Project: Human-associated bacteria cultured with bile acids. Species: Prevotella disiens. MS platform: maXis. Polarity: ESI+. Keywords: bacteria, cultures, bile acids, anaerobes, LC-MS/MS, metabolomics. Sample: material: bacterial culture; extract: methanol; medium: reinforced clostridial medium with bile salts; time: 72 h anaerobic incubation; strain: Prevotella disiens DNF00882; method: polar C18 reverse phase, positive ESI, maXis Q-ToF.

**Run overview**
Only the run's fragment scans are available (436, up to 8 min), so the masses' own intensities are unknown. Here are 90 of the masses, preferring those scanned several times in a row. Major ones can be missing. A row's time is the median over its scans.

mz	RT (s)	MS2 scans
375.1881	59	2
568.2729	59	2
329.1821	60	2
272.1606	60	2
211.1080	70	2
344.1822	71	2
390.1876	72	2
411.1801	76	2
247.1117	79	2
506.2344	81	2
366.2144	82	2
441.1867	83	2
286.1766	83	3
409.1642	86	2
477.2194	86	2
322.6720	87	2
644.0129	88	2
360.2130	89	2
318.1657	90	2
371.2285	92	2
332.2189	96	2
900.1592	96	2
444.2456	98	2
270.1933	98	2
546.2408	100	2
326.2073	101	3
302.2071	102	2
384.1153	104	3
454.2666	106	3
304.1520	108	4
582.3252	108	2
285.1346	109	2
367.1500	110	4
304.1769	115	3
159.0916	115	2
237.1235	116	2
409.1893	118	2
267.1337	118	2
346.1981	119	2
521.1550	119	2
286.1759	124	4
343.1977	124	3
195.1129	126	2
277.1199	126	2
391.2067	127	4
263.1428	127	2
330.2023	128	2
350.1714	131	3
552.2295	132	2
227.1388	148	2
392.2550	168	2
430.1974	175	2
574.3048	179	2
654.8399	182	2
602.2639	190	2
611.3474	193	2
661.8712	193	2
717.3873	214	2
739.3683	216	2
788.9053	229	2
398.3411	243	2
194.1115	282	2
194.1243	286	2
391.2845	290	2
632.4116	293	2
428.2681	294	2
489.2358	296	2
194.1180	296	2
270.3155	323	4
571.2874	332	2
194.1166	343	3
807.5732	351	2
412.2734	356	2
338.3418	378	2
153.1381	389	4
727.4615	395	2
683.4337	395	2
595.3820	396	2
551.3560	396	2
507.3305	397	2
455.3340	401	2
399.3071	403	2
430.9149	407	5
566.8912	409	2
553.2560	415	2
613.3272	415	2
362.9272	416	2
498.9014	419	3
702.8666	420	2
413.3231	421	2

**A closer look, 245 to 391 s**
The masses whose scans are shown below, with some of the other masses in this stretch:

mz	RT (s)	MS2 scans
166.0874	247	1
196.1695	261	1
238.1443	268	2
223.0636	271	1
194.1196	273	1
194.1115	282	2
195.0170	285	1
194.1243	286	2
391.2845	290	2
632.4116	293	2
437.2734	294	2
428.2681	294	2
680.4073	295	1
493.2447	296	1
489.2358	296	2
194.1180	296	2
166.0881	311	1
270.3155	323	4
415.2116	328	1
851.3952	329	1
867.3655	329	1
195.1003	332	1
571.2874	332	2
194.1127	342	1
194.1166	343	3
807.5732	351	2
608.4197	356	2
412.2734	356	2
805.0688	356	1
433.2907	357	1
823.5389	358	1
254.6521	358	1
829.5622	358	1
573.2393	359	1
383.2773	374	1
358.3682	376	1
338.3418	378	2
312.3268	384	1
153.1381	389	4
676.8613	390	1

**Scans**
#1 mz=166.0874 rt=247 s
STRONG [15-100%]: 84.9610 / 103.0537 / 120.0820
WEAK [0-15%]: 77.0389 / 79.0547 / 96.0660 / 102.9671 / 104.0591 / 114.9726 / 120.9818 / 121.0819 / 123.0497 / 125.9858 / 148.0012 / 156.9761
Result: Best ion formula, uncertain: C9H12NO2+. This scan alone may not settle the call. Some main peaks are unassigned, so the spectrum may be mixed.

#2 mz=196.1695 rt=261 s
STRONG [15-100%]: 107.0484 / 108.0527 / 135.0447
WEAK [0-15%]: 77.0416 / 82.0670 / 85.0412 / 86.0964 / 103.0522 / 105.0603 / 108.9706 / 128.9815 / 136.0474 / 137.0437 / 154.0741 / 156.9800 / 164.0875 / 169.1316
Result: Best ion formula, uncertain: C12H22NO+. Some main peaks are unassigned, so the spectrum may be mixed.

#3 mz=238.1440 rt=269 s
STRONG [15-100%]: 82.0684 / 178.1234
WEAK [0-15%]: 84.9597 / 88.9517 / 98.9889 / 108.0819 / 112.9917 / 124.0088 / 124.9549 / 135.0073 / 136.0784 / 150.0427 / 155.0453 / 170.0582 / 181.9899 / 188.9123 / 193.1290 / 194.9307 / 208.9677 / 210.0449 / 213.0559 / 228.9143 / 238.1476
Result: Best ion formula, uncertain: C13H20NO3+.
Peaks:
m/z 178.1234 C11H16NO+ (C2H4O2 lost)

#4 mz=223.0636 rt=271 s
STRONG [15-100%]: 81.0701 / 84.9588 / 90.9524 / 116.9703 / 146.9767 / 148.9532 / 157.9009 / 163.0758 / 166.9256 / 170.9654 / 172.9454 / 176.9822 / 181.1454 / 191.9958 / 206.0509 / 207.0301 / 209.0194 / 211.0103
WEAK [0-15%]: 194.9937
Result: Best ion formula, uncertain: C9H19S3+. This scan alone may not settle the call. Some main peaks are unassigned, so the spectrum may be mixed.

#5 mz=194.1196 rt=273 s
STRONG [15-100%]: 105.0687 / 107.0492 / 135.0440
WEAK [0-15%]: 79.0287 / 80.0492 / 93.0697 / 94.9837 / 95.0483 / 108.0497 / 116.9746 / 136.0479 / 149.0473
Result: Fragments with one fitting formula: 107.0492 C7H7O+. No formula scored well. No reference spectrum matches.

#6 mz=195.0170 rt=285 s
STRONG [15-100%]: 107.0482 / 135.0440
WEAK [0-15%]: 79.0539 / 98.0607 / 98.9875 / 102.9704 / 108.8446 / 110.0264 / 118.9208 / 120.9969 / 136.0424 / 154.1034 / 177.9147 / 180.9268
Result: No formula scored well. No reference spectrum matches.

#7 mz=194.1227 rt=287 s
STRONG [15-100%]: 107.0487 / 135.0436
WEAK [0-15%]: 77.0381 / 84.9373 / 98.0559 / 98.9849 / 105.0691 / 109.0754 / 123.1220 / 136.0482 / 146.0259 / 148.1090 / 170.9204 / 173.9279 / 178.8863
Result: No formula scored well. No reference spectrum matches.

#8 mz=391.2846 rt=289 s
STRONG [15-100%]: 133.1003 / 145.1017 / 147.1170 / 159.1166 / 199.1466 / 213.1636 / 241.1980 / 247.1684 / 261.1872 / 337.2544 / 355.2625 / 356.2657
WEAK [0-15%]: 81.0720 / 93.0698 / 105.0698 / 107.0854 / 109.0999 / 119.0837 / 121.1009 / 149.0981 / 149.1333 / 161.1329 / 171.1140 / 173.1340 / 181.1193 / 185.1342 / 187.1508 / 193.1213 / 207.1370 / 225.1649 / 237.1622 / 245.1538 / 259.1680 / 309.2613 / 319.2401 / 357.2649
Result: Likely formula C24H40O5 ([M+H-H2O]+, ion C24H39O4+).
Peaks:
m/z 355.2625 C24H35O2+ (2 H2O lost)
m/z 337.2544 C24H33O+ (3 H2O lost)
m/z 319.2401 C24H31+
m/z 259.1680 C17H23O2+ (C7H16O2 lost)
m/z 247.1684 C16H23O2+ (C8H16O2 lost)
m/z 245.1538 C16H21O2+ (C8H18O2 lost)
m/z 213.1636 C16H21+ (C8H18O4 lost)
m/z 207.1370 C13H19O2+ (C11H20O2 lost)
m/z 193.1213 C12H17O2+ (C12H22O2 lost)
m/z 161.1329 C12H17+
m/z 159.1166 C12H15+
m/z 149.1333 C11H17+
m/z 147.1170 C11H15+
m/z 145.1017 C11H13+
m/z 133.1003 C10H13+
m/z 121.1009 C9H13+
m/z 107.0854 C8H11+
m/z 105.0698 C8H9+
m/z 93.0698 C7H9+
Candidates, with the chance of each:
3alpha,12alpha-Dihydroxy-5beta-chol-8-en-24-oic Acid, CC(CCC(=O)O)C1CCC2C3=C(CC(O)C21C)C1(C)CCC(O)CC1CC3 as [M+H]+, p=0.16
cholic acid, CC(CCC(=O)O)C1CCC2C3C(O)CC4CC(O)CCC4(C)C3CC(O)C12C as [M+H-H2O]+, p=0.10
avicholic acid, CC(CCC(=O)O)C1C(O)CC2C3C(O)CC4CC(O)CCC4(C)C3CCC21C as [M+H-H2O]+, p=0.03
something else, p=0.71

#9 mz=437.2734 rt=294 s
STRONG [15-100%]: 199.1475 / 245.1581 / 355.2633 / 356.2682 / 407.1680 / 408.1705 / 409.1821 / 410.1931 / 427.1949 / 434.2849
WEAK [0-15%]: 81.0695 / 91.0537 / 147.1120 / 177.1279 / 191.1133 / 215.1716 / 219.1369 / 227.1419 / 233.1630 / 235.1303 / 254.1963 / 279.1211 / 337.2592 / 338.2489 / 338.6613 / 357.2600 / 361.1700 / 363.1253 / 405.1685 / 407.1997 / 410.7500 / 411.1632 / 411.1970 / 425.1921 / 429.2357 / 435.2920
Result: Best ion formula, uncertain: C25H41O4S+. This scan alone may not settle the call. Some main peaks are unassigned, so the spectrum may be mixed.

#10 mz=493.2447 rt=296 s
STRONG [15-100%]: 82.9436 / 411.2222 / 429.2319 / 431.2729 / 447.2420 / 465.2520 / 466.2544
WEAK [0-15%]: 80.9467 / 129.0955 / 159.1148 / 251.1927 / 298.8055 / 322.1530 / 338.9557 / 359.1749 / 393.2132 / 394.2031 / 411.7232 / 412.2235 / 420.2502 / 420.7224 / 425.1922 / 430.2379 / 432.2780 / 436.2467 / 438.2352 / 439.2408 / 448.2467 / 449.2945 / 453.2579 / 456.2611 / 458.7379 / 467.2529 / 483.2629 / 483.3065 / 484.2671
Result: Best ion formula, uncertain: C27H33N4O5+.

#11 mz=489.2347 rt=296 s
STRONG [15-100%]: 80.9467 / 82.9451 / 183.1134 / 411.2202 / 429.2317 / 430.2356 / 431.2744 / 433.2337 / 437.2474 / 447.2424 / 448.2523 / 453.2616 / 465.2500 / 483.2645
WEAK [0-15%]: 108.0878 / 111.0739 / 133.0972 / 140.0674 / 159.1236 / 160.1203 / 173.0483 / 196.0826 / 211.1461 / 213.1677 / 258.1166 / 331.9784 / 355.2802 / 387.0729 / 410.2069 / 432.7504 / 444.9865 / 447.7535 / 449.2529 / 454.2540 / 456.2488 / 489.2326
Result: Fragments with one fitting formula: 159.1236 C6H15N4O+, 133.0972 C5H13N2O2+. No formula scored well. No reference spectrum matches.

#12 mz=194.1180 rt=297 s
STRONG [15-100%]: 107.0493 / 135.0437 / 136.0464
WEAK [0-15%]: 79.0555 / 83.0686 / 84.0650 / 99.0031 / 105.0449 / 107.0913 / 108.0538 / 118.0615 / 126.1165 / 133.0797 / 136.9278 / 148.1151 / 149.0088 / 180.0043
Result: Ion formula C11H16NO2+; adduct and structure open. This scan alone may not settle the call.
Peaks:
m/z 135.0437 C8H7O2+ (C3H9N lost)
m/z 107.0493 C7H7O+ (C4H9NO lost)

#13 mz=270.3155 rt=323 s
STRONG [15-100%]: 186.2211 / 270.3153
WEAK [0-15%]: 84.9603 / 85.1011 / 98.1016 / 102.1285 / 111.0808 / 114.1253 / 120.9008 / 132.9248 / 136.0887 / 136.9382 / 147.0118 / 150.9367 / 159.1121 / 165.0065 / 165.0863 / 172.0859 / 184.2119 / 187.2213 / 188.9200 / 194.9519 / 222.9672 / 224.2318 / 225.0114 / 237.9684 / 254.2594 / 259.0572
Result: Ion formula C18H40N+; adduct and structure open. Class: Organonitrogen compounds.
Peaks:
m/z 270.3153 C18H40N+ precursor
m/z 186.2211 C12H28N+ (C6H12 lost)
m/z 102.1285 C6H16N+ (C12H24 lost)
m/z 85.1011 C6H13+ (C12H27N lost)

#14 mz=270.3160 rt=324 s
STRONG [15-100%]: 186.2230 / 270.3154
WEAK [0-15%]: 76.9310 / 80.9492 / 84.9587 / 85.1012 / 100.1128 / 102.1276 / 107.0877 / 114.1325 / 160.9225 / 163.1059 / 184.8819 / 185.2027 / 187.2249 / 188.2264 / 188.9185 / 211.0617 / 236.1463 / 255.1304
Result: Ion formula C18H40N+; adduct and structure open. This scan alone may not settle the call.

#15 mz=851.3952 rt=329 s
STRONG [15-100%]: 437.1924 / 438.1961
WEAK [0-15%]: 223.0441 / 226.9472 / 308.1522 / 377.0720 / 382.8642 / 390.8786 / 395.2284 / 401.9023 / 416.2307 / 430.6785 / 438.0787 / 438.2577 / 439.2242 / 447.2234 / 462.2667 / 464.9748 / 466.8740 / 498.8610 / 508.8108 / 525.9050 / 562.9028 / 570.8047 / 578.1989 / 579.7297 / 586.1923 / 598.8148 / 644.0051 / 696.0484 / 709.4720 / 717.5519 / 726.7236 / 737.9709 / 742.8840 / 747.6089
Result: Best ion formula, uncertain: C48H60NaO12+. This scan alone may not settle the call.

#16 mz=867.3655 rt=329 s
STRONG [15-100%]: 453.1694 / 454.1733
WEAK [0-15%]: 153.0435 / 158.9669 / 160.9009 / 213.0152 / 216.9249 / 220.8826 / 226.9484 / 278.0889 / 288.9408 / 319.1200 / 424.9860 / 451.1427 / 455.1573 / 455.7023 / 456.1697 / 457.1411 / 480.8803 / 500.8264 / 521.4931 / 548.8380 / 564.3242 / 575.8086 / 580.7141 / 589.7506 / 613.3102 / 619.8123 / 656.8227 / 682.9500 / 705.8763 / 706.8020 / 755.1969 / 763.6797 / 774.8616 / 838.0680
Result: Best ion formula, uncertain: C42H52N8NaO11+.

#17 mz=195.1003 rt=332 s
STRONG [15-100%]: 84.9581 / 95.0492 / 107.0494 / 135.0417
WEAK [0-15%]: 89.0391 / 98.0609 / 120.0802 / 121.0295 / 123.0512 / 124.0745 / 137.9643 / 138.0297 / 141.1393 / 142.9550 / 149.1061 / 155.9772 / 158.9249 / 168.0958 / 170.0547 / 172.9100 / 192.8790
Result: Ion formula C11H15O3+; adduct and structure open. This scan alone may not settle the call. Some main peaks are unassigned, so the spectrum may be mixed.

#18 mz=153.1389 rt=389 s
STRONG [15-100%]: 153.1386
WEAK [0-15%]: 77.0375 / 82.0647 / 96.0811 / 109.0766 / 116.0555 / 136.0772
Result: Ion formula C9H17N2+; adduct and structure open.
Peaks:
m/z 153.1386 C9H17N2+ precursor
m/z 109.0766 C6H9N2+ (C3H8 lost)
m/z 96.0811 C6H10N+ (C3H7N lost)
m/z 82.0647 C5H8N+ (C4H9N lost)

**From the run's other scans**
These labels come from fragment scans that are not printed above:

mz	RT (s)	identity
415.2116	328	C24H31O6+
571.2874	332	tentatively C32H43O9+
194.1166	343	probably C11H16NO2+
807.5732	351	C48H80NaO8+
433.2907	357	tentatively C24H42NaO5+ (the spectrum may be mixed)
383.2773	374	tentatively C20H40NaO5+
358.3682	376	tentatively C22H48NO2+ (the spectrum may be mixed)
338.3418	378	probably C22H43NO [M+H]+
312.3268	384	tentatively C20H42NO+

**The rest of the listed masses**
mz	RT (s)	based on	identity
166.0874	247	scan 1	tentatively C9H12NO2+ (the spectrum may be mixed)
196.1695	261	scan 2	tentatively C12H22NO+ (the spectrum may be mixed)
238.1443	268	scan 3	tentatively C13H20NO3+
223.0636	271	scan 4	tentatively C9H19S3+ (the spectrum may be mixed)
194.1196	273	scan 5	unknown
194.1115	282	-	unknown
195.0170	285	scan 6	unknown
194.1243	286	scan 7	unknown
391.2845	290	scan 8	probably C24H40O5 [M+H-H2O]+
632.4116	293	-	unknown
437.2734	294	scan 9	tentatively C25H41O4S+ (the spectrum may be mixed)
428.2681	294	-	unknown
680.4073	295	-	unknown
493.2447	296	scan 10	tentatively C27H33N4O5+
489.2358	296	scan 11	unknown
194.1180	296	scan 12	probably C11H16NO2+
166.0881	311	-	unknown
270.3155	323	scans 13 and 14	C18H40N+
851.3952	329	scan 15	tentatively C48H60NaO12+
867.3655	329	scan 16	tentatively C42H52N8NaO11+
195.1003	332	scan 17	probably C11H15O3+ (the spectrum may be mixed)
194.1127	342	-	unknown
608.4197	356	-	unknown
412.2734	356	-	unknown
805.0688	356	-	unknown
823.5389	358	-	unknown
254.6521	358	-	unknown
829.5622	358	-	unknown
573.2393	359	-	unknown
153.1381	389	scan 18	C9H17N2+
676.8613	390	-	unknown